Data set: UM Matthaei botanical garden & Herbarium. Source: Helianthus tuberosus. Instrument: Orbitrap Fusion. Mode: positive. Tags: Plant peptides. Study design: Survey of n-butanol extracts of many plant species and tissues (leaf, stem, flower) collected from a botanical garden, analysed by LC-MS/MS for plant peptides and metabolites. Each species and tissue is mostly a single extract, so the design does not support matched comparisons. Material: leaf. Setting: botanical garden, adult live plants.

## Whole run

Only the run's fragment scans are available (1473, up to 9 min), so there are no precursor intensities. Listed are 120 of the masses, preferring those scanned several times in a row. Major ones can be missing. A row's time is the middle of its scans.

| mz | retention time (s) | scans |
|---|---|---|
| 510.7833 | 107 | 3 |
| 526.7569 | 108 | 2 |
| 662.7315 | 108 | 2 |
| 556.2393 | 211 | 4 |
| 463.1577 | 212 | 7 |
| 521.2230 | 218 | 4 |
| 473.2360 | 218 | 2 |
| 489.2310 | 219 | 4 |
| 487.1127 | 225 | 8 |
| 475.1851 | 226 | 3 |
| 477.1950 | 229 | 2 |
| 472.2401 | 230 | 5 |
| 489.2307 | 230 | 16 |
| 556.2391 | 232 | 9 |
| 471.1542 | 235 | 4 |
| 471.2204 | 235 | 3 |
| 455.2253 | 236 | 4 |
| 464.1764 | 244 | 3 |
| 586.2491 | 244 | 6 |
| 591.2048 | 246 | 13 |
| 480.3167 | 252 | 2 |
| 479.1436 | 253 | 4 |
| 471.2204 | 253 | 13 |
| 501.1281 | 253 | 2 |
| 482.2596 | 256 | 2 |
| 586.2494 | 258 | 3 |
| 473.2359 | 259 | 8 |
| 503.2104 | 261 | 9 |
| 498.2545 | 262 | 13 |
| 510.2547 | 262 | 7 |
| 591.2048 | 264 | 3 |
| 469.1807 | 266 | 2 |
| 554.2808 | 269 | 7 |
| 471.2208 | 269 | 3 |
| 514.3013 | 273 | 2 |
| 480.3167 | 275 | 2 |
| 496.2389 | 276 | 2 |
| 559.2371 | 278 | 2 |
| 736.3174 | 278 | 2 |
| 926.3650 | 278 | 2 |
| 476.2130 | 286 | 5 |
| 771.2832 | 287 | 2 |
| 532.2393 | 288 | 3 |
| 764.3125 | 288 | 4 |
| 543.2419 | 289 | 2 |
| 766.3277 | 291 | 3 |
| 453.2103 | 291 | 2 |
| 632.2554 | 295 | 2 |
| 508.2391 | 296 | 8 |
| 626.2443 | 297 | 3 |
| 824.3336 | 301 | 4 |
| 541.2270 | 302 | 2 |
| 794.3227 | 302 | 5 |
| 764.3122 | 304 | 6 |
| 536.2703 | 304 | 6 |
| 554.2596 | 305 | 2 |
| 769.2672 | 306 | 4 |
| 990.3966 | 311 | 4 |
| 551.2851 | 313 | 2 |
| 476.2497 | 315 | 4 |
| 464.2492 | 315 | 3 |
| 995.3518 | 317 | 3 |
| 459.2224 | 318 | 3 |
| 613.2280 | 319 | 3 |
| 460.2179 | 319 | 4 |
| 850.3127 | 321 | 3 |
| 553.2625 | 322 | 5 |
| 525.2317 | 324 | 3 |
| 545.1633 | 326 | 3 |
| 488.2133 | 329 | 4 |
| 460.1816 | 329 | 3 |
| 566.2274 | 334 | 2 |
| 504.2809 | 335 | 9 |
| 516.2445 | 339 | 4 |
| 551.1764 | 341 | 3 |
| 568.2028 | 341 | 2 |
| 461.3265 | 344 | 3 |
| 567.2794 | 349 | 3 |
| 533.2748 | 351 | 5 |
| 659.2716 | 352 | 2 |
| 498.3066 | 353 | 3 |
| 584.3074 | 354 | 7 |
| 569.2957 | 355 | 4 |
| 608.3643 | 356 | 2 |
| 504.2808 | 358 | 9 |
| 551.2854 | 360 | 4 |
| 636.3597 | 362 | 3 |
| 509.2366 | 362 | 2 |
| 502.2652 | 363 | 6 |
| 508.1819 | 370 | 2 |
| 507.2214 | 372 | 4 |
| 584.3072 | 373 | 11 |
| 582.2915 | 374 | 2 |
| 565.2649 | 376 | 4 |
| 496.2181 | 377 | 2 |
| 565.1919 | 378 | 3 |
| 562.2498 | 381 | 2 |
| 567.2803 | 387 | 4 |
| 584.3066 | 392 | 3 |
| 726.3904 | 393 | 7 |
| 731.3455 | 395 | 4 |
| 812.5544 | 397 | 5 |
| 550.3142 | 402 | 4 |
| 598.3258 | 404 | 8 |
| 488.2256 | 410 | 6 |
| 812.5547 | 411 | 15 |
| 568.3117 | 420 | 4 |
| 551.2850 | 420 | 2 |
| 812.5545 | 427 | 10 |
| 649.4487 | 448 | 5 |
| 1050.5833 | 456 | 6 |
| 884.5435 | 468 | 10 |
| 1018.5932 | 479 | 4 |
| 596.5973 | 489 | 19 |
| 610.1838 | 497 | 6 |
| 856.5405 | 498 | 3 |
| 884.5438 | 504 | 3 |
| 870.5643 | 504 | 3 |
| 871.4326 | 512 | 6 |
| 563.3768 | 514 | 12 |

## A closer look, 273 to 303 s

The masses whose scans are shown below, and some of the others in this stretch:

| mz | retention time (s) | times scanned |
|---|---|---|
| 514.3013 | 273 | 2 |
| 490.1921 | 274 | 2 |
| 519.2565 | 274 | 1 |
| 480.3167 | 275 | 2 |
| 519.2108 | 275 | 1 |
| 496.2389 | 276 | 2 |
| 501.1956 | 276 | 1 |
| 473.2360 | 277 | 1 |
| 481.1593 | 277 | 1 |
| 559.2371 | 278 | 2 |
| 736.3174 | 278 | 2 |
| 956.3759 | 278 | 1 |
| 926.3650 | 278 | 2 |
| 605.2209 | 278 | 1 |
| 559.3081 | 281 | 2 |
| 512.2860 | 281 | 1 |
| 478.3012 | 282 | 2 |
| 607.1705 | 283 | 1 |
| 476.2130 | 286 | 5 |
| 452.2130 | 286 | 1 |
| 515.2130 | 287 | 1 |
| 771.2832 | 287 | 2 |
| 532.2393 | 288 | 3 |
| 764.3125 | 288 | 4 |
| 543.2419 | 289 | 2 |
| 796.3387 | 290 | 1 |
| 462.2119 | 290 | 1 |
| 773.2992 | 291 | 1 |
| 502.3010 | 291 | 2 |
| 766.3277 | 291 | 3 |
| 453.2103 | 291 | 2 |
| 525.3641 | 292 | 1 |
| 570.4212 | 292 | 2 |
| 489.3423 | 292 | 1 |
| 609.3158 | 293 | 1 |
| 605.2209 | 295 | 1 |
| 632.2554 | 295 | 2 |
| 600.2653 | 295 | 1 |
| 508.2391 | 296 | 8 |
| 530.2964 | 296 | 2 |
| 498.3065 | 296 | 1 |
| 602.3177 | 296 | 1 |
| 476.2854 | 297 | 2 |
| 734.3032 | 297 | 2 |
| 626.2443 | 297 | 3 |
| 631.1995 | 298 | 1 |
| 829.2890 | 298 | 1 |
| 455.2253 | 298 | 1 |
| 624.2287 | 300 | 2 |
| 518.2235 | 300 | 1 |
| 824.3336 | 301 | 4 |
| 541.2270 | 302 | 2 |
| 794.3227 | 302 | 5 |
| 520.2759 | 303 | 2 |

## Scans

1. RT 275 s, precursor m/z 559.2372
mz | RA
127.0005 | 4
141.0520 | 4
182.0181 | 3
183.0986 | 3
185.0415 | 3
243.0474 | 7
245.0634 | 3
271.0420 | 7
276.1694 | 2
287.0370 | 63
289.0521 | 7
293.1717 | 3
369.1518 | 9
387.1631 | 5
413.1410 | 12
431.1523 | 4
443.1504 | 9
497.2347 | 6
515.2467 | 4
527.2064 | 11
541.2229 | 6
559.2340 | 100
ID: Ion formula probably C24H40NaO13+. Confidence 0.51.
Peaks: 559.2340: C24H40NaO13+ precursor | 515.2467: C23H40NaO11+ | 497.2347: C23H38NaO10+ | 431.1523: C17H28NaO11+ | 413.1410: C17H26NaO10+ | 387.1631: C16H28NaO9+ | 369.1518: C16H26NaO8+ | 293.1717: C15H26NaO4+ | 289.0521: C9H14NaO9+ | 287.0370: C9H12NaO9+ | 271.0420: C9H12NaO8+ | 245.0634: C8H14NaO7+ | 243.0474: C8H12NaO7+ | 185.0415: C6H10NaO5+ | 183.0986: C8H16NaO3+ | 141.0520: C5H10NaO3+ | 127.0005: C3H4NaO4+

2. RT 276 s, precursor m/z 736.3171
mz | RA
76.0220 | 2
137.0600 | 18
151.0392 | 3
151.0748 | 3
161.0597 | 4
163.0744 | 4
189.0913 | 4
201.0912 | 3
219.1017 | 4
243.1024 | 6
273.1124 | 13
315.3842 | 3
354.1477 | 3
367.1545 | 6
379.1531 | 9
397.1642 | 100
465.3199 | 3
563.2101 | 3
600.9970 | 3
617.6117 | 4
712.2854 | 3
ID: C36H50NO15+; most likely C36H46O15 as [M+NH4]+. No structure assigned. A better scan would help confirm this. Confidence 0.87.
Peaks: 397.1642: C23H25O6+ | 379.1531: C23H23O5+ | 367.1545: C22H23O5+ | 273.1124: C16H17O4+ | 243.1024: C15H15O3+ | 219.1017: C13H15O3+ | 161.0597: C10H9O2+ | 137.0600: C8H9O2+

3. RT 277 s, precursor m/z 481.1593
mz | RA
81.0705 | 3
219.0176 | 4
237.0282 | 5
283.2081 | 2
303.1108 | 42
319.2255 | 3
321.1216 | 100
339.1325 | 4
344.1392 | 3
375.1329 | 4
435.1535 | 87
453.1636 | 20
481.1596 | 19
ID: Mass differences fit CO to 453.1636, CH2O2 to 435.1535. Tentative formulas, best first: C17H29N4O10S+, score 0.21; C23H26N2NaO8+, score 0.15. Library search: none.

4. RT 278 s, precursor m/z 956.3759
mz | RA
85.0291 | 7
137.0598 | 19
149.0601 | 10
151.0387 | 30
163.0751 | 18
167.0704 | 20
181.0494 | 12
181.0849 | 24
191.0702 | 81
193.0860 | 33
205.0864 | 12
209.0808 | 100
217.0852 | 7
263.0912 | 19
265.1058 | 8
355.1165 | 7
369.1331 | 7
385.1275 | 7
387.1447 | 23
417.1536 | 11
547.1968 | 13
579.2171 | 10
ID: C44H62NO22+; most likely C44H58O22 as [M+NH4]+. No structure assigned. Confidence 0.94. Class: Lignan glycosides.
Peaks: 579.2171: C24H37NO15+• | 417.1536: C22H25O8+ | 387.1447: C21H23O7+ | 385.1275: C21H21O7+ | 369.1331: C21H21O6+ | 355.1165: C20H19O6+ | 263.0912: C14H15O5+ | 217.0852: C13H13O3+ | 209.0808: C11H13O4+ | 205.0864: C12H13O3+ | 193.0860: C11H13O3+ | 191.0702: C11H11O3+ | 181.0494: C9H9O4+ | 167.0704: C9H11O3+ | 163.0751: C10H11O2+ | 151.0387: C8H7O3+ | 149.0601: C9H9O2+ | 137.0598: C8H9O2+ | 85.0291: C4H5O2+

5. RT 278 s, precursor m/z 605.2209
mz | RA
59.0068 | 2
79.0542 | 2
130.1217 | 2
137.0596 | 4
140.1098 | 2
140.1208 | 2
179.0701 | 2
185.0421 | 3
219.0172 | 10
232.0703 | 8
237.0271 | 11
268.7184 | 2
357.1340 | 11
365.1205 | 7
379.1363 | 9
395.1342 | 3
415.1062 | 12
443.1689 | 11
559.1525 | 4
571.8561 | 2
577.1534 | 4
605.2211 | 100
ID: Ion formula probably C28H38NaO13+. Confidence 0.86.
Peaks: 605.2211: C28H38NaO13+ precursor | 443.1689: C22H28NaO8+ | 395.1342: C19H23O9+ | 379.1363: C17H24NaO8+ | 365.1205: C16H22NaO8+ | 357.1340: C20H21O6+ | 232.0703: C11H13NaO4+• | 185.0421: C6H10NaO5+ | 179.0701: C10H11O3+ | 137.0596: C8H9O2+ | 79.0542: C6H7+
Ranked candidates for C28H38O13 [M+Na]+: Tortoside B (Manglieside E), COc1cc(C2OCC(Cc3cc(OC)c(OC4OC(CO)C(O)C(O)C4O)c(OC)c3)C2CO)cc(OC)c1O, p=17% | 5,5'-Dimethoxylariciresinol 4-O-glucoside, COc1cc(CC2COC(c3cc(OC)c(OC4OC(CO)C(O)C(O)C4O)c(OC)c3)C2CO)cc(OC)c1O, p=13% | COc1cc(C2c3cc(OC)c(OC)c(O)c3CC(CO)C2CO)cc(OC)c1OC1OC(CO)C(O)C(O)C1O, p=4% | not listed, p=66%

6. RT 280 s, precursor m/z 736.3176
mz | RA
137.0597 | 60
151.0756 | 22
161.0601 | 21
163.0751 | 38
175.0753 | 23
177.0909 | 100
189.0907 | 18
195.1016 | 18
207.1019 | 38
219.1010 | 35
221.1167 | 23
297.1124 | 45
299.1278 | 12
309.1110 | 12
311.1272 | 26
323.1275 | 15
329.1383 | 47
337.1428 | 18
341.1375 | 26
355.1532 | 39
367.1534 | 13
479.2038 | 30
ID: C36H50NO15+; most likely C36H46O15 as [M+NH4]+. No structure assigned. Confidence 0.97.
Peaks: 367.1534: C22H23O5+ | 355.1532: C21H23O5+ | 341.1375: C20H21O5+ | 337.1428: C21H21O4+ | 329.1383: C19H21O5+ | 323.1275: C20H19O4+ | 311.1272: C19H19O4+ | 309.1110: C19H17O4+ | 299.1278: C18H19O4+ | 297.1124: C18H17O4+ | 221.1167: C13H17O3+ | 219.1010: C13H15O3+ | 207.1019: C12H15O3+ | 195.1016: C11H15O3+ | 189.0907: C12H13O2+ | 177.0909: C11H13O2+ | 175.0753: C11H11O2+ | 163.0751: C10H11O2+ | 161.0601: C10H9O2+ | 151.0756: C9H11O2+ | 137.0597: C8H9O2+

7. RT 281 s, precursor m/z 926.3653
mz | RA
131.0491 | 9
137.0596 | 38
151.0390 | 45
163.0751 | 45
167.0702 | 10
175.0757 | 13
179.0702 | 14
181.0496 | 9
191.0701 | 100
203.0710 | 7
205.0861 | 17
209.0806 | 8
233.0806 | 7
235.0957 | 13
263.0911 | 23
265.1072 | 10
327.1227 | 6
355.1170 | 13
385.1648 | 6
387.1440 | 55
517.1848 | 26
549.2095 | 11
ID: C43H60NO21+; most likely C43H56O21 as [M+NH4]+. No structure assigned. Confidence 0.94.
Peaks: 387.1440: C21H23O7+ | 385.1648: C22H25O6+ | 355.1170: C20H19O6+ | 327.1227: C19H19O5+ | 265.1072: C14H17O5+ | 263.0911: C14H15O5+ | 235.0957: C13H15O4+ | 233.0806: C13H13O4+ | 209.0806: C11H13O4+ | 205.0861: C12H13O3+ | 203.0710: C12H11O3+ | 191.0701: C11H11O3+ | 181.0496: C9H9O4+ | 179.0702: C10H11O3+ | 175.0757: C11H11O2+ | 167.0702: C9H11O3+ | 163.0751: C10H11O2+ | 151.0390: C8H7O3+ | 137.0596: C8H9O2+ | 131.0491: C9H7O+

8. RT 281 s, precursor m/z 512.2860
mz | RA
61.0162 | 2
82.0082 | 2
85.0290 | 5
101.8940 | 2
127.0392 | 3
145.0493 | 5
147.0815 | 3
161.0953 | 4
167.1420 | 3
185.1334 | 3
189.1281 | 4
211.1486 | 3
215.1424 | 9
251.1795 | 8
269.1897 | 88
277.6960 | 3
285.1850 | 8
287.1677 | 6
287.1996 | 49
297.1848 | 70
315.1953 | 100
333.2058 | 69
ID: C26H42NO9+; most likely C26H38O9 as [M+NH4]+. No structure assigned. Confidence 0.97. Class: Prenol lipids.
Peaks: 333.2058: C20H29O4+ | 315.1953: C20H27O3+ | 287.1996: C19H27O2+ | 285.1850: C19H25O2+ | 269.1897: C19H25O+ | 251.1795: C19H23+ | 215.1424: C15H19O+ | 145.0493: C6H9O4+ | 85.0290: C4H5O2+

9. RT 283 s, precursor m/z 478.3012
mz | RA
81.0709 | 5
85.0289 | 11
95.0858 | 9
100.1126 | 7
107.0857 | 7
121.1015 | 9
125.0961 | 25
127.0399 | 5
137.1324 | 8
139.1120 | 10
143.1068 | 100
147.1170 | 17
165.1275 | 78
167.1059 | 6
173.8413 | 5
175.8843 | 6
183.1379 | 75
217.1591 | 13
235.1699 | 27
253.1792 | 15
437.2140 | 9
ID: Ion formula probably C23H44NO9+. Another ion of the same compound would help confirm this. Confidence 0.67.
Peaks: 253.1792: C15H25O3+ | 235.1699: C15H23O2+ | 217.1591: C15H21O+ | 183.1379: C11H19O2+ | 167.1059: C10H15O2+ | 165.1275: C11H17O+ | 147.1170: C11H15+ | 143.1068: C8H15O2+ | 139.1120: C9H15O+ | 137.1324: C10H17+ | 127.0399: C6H7O3+ | 125.0961: C8H13O+ | 121.1015: C9H13+ | 107.0857: C8H11+ | 100.1126: C6H14N+ | 95.0858: C7H11+ | 85.0289: C4H5O2+ | 81.0709: C6H9+

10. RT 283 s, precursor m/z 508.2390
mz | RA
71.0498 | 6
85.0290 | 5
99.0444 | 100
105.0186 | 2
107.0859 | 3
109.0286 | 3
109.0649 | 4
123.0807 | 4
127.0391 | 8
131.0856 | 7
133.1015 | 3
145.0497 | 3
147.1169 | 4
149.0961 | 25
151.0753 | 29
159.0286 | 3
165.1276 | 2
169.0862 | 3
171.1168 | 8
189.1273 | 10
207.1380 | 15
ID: C22H38NO12+; most likely C22H34O12 as [M+NH4]+. No structure assigned. Confidence 0.98.
Peaks: 207.1380: C13H19O2+ | 189.1273: C13H17O+ | 171.1168: C13H15+ | 151.0753: C9H11O2+ | 149.0961: C10H13O+ | 131.0856: C10H11+ | 127.0391: C6H7O3+ | 123.0807: C8H11O+ | 109.0649: C7H9O+ | 99.0444: C5H7O2+ | 85.0290: C4H5O2+ | 71.0498: C4H7O+

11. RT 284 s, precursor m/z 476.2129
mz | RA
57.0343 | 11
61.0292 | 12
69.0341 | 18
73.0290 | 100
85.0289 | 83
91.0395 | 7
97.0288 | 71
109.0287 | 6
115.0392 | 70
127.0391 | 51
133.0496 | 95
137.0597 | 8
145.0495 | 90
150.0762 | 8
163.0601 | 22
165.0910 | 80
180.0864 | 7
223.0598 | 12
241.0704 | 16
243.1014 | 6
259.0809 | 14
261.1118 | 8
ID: Level 3: related to the [M+NH4]+ ion of Glucopyranoside, 2-phenylethyl 2-O-beta-D-xylopyranosyl-, OCC1OC(OCCc2ccccc2)C(OC2OCC(O)C(O)C2O)C(O)C1O, with +C2H2O (+42.0106 Da). Ion C21H34NO11+, neutral C21H30O11. Treat the relationship as a lead only.
Peaks: 261.1118: C15H17O4+ | 259.0809: C11H15O7+ | 243.1014: C15H15O3+ | 241.0704: C11H13O6+ | 223.0598: C11H11O5+ | 180.0864: C6H14NO5+ | 163.0601: C6H11O5+ | 150.0762: C5H12NO4+ | 145.0495: C6H9O4+ | 133.0496: C5H9O4+ | 127.0391: C6H7O3+ | 115.0392: C5H7O3+ | 109.0287: C6H5O2+ | 97.0288: C5H5O2+ | 91.0395: C3H7O3+ | 85.0289: C4H5O2+ | 73.0290: C3H5O2+ | 69.0341: C4H5O+ | 61.0292: C2H5O2+ | 57.0343: C3H5O+

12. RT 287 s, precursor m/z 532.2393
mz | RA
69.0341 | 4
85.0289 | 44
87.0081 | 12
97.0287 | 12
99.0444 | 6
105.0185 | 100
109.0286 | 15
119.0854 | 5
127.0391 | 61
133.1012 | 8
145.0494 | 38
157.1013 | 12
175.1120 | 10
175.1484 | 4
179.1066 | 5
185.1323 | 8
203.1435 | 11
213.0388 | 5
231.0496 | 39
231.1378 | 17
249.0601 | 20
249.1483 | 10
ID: C24H38NO12+; most likely C24H34O12 as [M+NH4]+. No structure assigned. Confidence 0.99.
Peaks: 249.1483: C15H21O3+ | 249.0601: C9H13O8+ | 231.1378: C15H19O2+ | 231.0496: C9H11O7+ | 213.0388: C9H9O6+ | 203.1435: C14H19O+ | 185.1323: C14H17+ | 179.1066: C11H15O2+ | 175.1120: C12H15O+ | 157.1013: C12H13+ | 145.0494: C6H9O4+ | 133.1012: C10H13+ | 127.0391: C6H7O3+ | 119.0854: C9H11+ | 109.0286: C6H5O2+ | 105.0185: C3H5O4+ | 99.0444: C5H7O2+ | 97.0287: C5H5O2+ | 87.0081: C3H3O3+ | 85.0289: C4H5O2+ | 69.0341: C4H5O+

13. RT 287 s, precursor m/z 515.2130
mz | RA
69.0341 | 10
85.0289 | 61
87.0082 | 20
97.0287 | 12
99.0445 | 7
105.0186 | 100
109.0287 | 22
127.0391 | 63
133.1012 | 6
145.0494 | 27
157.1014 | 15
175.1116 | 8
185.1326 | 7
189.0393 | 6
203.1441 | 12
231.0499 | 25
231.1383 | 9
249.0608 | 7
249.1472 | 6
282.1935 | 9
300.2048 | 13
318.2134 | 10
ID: Comes out with scan 12, and the two masses fit one molecule, C24H34O12, as [M+NH4]+ there and [M+H]+ here. The ion is then C24H35O12+.
Peaks: 249.0608: C9H13O8+ | 231.1383: C15H19O2+ | 231.0499: C9H11O7+ | 203.1441: C14H19O+ | 189.0393: C7H9O6+ | 185.1326: C14H17+ | 175.1116: C12H15O+ | 157.1014: C12H13+ | 145.0494: C6H9O4+ | 133.1012: C10H13+ | 127.0391: C6H7O3+ | 109.0287: C6H5O2+ | 105.0186: C3H5O4+ | 99.0445: C5H7O2+ | 97.0287: C5H5O2+ | 87.0082: C3H3O3+ | 85.0289: C4H5O2+ | 69.0341: C4H5O+

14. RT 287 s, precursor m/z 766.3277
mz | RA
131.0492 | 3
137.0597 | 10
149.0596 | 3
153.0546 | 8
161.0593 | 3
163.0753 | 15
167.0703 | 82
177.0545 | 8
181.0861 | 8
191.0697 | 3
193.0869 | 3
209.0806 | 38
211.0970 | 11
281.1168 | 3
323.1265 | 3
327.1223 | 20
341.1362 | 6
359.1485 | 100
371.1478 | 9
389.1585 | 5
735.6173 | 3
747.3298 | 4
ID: Ion formula probably C37H52NO16+. Confidence 0.63.
Peaks: 389.1585: C21H25O7+ | 371.1478: C21H23O6+ | 359.1485: C20H23O6+ | 327.1223: C19H19O5+ | 211.0970: C11H15O4+ | 209.0806: C11H13O4+ | 181.0861: C10H13O3+ | 177.0545: C10H9O3+ | 167.0703: C9H11O3+ | 163.0753: C10H11O2+ | 153.0546: C8H9O3+ | 137.0597: C8H9O2+
Ranked candidates for C37H48O16 [M+NH4]+: COc1cc(C(O)C(CO)Oc2c(OC)cc(C3Oc4c(OC)cc(CCCO)cc4C3COC3OC(CO)C(O)C(O)C3O)cc2OC)ccc1O, p=20% | CC=C(C)C(=O)OC1CC(O)(OC(=O)C(C)C)C2(C(=O)OC)COC3CC(C)(C45OC4(C)C4CC5OC5OC=CC54O)C4C(O)(C(=O)OC)OCC14C32, p=8% | CC=C(C)C(=O)OC1CC(OC(C)=O)C2(C(=O)OC)COC3C(=O)C(C)(C45OC4(C)C4CC5OC5OCCC54OC)C4C(OC)(C(=O)OC)OCC14C32, p=4% | not listed, p=68%

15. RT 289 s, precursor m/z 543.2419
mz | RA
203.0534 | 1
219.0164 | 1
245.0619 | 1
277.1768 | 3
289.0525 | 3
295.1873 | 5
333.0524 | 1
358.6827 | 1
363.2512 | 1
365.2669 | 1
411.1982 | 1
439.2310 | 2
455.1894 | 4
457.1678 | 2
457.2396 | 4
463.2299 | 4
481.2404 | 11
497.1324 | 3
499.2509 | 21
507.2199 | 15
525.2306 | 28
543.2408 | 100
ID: C24H40NaO12+; most likely C24H40O12 as [M+Na]+. No structure assigned. Confidence 0.89.
Peaks: 543.2408: C24H40NaO12+ precursor | 525.2306: C24H38NaO11+ | 499.2509: C23H40NaO10+ | 481.2404: C23H38NaO9+ | 463.2299: C23H36NaO8+ | 457.2396: C21H38NaO9+ | 457.1678: C19H30NaO11+ | 411.1982: C19H32NaO8+ | 295.1873: C15H28NaO4+ | 289.0525: C9H14NaO9+ | 277.1768: C15H26NaO3+

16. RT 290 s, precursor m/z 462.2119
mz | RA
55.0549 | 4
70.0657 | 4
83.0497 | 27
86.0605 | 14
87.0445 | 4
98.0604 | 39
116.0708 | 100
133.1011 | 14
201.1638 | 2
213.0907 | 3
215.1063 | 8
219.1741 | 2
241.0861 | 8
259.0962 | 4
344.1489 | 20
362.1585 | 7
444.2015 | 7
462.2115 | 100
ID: Ion formula probably C24H32NO8+. Confidence 0.79.
Peaks: 462.2115: C24H32NO8+ precursor | 444.2015: C24H30NO7+ | 362.1585: C19H24NO6+ | 344.1489: C19H22NO5+ | 259.0962: C15H15O4+ | 241.0861: C15H13O3+ | 215.1063: C14H15O2+ | 133.1011: C10H13+ | 116.0708: C5H10NO2+ | 98.0604: C5H8NO+ | 87.0445: C4H7O2+ | 86.0605: C4H8NO+ | 83.0497: C5H7O+

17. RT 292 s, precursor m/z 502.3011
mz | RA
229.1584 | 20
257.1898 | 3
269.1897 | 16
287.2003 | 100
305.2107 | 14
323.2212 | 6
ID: C25H44NO9+; most likely C25H40O9 as [M+NH4]+. No structure assigned. Some main peaks are unassigned, so the spectrum may be mixed.

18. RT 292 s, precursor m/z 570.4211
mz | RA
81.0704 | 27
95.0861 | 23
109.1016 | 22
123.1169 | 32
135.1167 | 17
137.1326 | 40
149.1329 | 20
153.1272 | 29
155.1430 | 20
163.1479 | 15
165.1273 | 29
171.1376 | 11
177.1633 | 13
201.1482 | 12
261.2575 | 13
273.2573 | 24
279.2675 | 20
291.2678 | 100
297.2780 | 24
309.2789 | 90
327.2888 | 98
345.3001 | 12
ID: Low-mass fragments fit 165.1273 C11H17O+, 163.1479 C12H19+, 155.1430 C10H19O+, 149.1329 C11H17+, 137.1326 C10H17+, 135.1167 C10H15+, 123.1169 C9H15+, 109.1016 C8H13+, 95.0861 C7H11+, 81.0704 C6H9+. No confident formula. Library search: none.

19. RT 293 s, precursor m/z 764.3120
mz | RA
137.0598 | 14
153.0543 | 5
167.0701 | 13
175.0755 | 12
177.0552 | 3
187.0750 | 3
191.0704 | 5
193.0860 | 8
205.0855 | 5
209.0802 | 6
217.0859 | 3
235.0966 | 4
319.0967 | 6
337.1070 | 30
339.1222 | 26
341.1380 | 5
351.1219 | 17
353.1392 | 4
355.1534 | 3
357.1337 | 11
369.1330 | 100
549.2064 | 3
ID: C37H50NO16+; most likely C37H46O16 as [M+NH4]+. No structure assigned. Confidence 0.90.
Peaks: 369.1330: C21H21O6+ | 357.1337: C20H21O6+ | 351.1219: C21H19O5+ | 341.1380: C20H21O5+ | 339.1222: C20H19O5+ | 337.1070: C20H17O5+ | 319.0967: C20H15O4+ | 209.0802: C11H13O4+ | 205.0855: C12H13O3+ | 193.0860: C11H13O3+ | 191.0704: C11H11O3+ | 175.0755: C11H11O2+ | 167.0701: C9H11O3+ | 153.0543: C8H9O3+ | 137.0598: C8H9O2+

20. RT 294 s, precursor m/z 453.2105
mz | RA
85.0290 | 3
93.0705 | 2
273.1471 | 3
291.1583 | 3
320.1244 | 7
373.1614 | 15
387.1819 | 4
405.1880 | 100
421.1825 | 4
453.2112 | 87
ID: C21H34NaO9+; most likely C21H34O9 as [M+Na]+. No structure assigned. A better scan would help confirm this. Confidence 0.87.
Peaks: 453.2112: C21H34NaO9+ precursor | 421.1825: C20H30NaO8+ | 405.1880: C20H30NaO7+

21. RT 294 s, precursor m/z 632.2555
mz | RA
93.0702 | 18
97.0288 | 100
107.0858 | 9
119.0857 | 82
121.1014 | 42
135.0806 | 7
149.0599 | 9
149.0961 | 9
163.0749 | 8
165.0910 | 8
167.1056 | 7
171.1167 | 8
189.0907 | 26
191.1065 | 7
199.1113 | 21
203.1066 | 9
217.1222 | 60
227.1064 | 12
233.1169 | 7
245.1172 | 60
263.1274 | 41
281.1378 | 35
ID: C28H42NO15+; most likely C28H38O15 as [M+NH4]+. No structure assigned. Confidence 0.95.
Peaks: 281.1378: C15H21O5+ | 263.1274: C15H19O4+ | 245.1172: C15H17O3+ | 233.1169: C14H17O3+ | 227.1064: C15H15O2+ | 217.1222: C14H17O2+ | 203.1066: C13H15O2+ | 199.1113: C14H15O+ | 191.1065: C12H15O2+ | 189.0907: C12H13O2+ | 171.1167: C13H15+ | 165.0910: C10H13O2+ | 163.0749: C10H11O2+ | 149.0961: C10H13O+ | 149.0599: C9H9O2+ | 135.0806: C9H11O+ | 121.1014: C9H13+ | 119.0857: C9H11+ | 107.0858: C8H11+ | 97.0288: C5H5O2+ | 93.0702: C7H9+

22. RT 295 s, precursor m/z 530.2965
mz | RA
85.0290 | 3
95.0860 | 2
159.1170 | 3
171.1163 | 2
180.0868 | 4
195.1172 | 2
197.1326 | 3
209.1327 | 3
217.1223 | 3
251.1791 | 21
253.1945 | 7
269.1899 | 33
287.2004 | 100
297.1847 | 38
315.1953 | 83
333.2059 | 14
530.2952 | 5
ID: C26H44NO10+; most likely C26H40O10 as [M+NH4]+. No structure assigned. Confidence 0.94.
Peaks: 530.2952: C26H44NO10+ precursor | 333.2059: C20H29O4+ | 287.2004: C19H27O2+ | 269.1899: C19H25O+ | 253.1945: C19H25+ | 251.1791: C19H23+ | 180.0868: C6H14NO5+

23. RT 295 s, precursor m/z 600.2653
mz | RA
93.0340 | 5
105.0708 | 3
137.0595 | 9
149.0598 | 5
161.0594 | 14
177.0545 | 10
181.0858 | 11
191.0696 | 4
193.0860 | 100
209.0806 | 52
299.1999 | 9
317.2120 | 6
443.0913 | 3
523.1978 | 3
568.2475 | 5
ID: C28H42NO13+; most likely C28H38O13 as [M+NH4]+. No structure assigned. Confidence 0.98.
Peaks: 317.2120: C20H29O3+ | 299.1999: C20H27O2+ | 209.0806: C11H13O4+ | 193.0860: C11H13O3+ | 191.0696: C11H11O3+ | 181.0858: C10H13O3+ | 177.0545: C10H9O3+ | 161.0594: C10H9O2+ | 149.0598: C9H9O2+ | 137.0595: C8H9O2+ | 93.0340: C6H5O+

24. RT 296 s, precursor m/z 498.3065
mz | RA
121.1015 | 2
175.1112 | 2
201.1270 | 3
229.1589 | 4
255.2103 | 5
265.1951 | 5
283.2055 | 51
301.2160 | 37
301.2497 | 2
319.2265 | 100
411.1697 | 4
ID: C26H44NO8+; most likely C26H40O8 as [M+NH4]+. No structure assigned. Confidence 0.97.
Peaks: 319.2265: C20H31O3+ | 301.2160: C20H29O2+ | 265.1951: C20H25+ | 255.2103: C19H27+ | 229.1589: C16H21O+

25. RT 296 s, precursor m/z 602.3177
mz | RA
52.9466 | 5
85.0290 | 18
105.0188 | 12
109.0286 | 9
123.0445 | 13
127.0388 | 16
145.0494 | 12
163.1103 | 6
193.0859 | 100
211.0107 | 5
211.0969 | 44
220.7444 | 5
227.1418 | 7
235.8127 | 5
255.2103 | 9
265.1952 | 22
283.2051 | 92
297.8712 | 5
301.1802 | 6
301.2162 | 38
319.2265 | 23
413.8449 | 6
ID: Ion formula probably C29H48NO12+. Confidence 0.74.
Peaks: 319.2265: C20H31O3+ | 301.2162: C20H29O2+ | 301.1802: C19H25O3+ | 283.2051: C20H27O+ | 265.1952: C20H25+ | 255.2103: C19H27+ | 211.0969: C11H15O4+ | 193.0859: C11H13O3+ | 145.0494: C6H9O4+ | 127.0388: C6H7O3+ | 123.0445: C7H7O2+ | 109.0286: C6H5O2+ | 105.0188: C3H5O4+ | 85.0290: C4H5O2+

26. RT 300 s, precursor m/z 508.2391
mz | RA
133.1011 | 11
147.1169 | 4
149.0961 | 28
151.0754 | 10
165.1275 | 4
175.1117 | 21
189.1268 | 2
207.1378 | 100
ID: C22H38NO12+; most likely C22H34O12 as [M+NH4]+. No structure assigned. Confidence 0.81.
Peaks: 207.1378: C13H19O2+ | 175.1117: C12H15O+ | 151.0754: C9H11O2+ | 149.0961: C10H13O+ | 147.1169: C11H15+ | 133.1011: C10H13+

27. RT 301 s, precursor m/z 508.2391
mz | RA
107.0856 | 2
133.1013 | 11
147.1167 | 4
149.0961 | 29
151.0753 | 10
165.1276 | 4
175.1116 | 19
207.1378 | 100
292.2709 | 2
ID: C22H38NO12+; most likely C22H34O12 as [M+NH4]+. No structure assigned. Confidence 0.81.
Peaks: 207.1378: C13H19O2+ | 175.1116: C12H15O+ | 165.1276: C11H17O+ | 151.0753: C9H11O2+ | 149.0961: C10H13O+ | 133.1013: C10H13+

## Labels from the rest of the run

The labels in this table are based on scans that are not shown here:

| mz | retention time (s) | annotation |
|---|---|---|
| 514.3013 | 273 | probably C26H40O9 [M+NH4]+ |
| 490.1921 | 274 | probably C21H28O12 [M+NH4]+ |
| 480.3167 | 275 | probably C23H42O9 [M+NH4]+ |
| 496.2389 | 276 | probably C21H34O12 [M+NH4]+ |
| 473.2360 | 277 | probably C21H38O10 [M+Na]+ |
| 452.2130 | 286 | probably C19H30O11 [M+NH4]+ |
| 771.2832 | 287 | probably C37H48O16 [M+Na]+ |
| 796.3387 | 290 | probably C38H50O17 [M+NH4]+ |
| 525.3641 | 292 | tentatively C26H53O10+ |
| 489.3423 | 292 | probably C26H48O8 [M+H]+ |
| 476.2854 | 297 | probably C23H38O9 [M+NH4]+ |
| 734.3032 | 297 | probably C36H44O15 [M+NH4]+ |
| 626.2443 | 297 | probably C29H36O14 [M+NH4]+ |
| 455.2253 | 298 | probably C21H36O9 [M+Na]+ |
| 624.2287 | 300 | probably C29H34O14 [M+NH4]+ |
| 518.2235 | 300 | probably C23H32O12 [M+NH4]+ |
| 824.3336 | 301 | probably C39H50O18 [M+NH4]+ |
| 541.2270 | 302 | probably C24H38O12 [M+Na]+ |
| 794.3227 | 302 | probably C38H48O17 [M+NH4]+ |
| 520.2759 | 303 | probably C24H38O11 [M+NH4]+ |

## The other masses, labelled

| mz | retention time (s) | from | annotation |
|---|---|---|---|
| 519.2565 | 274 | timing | probably [M+Na]+ of the molecule that gives 514.3013 (C26H40O9) |
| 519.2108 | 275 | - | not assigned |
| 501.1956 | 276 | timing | probably [M+Na]+ of the molecule that gives 496.2389 (C21H34O12) |
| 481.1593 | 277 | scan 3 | not assigned |
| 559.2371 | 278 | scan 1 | tentatively C24H40NaO13+ |
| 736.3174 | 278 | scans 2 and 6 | probably C36H46O15 [M+NH4]+ |
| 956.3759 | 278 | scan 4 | probably C44H58O22 [M+NH4]+ |
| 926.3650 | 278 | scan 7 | probably C43H56O21 [M+NH4]+ |
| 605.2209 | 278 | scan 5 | tentatively C28H38NaO13+ |
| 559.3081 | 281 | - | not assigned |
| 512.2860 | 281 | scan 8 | probably C26H38O9 [M+NH4]+ |
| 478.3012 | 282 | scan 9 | tentatively C23H44NO9+ |
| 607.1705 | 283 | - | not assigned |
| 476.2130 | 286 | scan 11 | probably C21H30O11 [M+NH4]+ |
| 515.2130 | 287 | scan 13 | probably C24H34O12 [M+H]+ |
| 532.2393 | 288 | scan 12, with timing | probably [M+NH4]+ of the molecule that gives 515.2130 (C24H34O12) |
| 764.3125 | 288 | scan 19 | probably C37H46O16 [M+NH4]+ |
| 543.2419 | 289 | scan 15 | probably C24H40O12 [M+Na]+ |
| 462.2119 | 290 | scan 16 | tentatively C24H32NO8+ |
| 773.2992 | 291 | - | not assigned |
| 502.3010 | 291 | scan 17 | probably C25H40O9 [M+NH4]+ (the spectrum may be mixed) |
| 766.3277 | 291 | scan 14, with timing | probably [M+NH4]+ of the molecule that gives 771.2832 (C37H48O16) |
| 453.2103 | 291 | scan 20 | probably C21H34O9 [M+Na]+ |
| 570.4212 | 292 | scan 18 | not assigned |
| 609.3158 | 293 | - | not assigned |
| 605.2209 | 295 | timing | probably [M+Na]+ of the molecule that gives 600.2653 (C28H38O13) |
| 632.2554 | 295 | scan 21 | probably C28H38O15 [M+NH4]+ |
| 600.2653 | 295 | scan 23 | probably C28H38O13 [M+NH4]+ |
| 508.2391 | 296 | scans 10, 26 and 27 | probably C22H34O12 [M+NH4]+ |
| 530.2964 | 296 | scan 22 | probably C26H40O10 [M+NH4]+ |
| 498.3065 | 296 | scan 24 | probably C26H40O8 [M+NH4]+ |
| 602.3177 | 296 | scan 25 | tentatively C29H48NO12+ |
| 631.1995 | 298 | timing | probably [M+Na]+ of the molecule that gives 626.2443 (C29H36O14) |
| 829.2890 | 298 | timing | probably [M+Na]+ of the molecule that gives 824.3336 (C39H50O18) |

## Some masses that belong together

- At 273 s, 2 masses probably come from one molecule, C26H40O9: 514.3013 [M+NH4]+ and 519.2565 [M+Na]+.
- At 276 s, 2 masses probably come from one molecule, C21H34O12: 496.2389 [M+NH4]+ and 501.1956 [M+Na]+.
- At 287 s, 2 masses probably come from one molecule, C24H34O12: 515.2130 [M+H]+ and 532.2393 [M+NH4]+.
- At 287 s, 2 masses probably come from one molecule, C37H48O16: 771.2832 [M+Na]+ and 766.3277 [M+NH4]+.
- At 295 s, 2 masses probably come from one molecule, C28H38O13: 600.2653 [M+NH4]+ and 605.2209 [M+Na]+.
- At 297 s, 2 masses probably come from one molecule, C29H36O14: 626.2443 [M+NH4]+ and 631.1995 [M+Na]+.
- At 301 s, 2 masses probably come from one molecule, C39H50O18: 824.3336 [M+NH4]+ and 829.2890 [M+Na]+.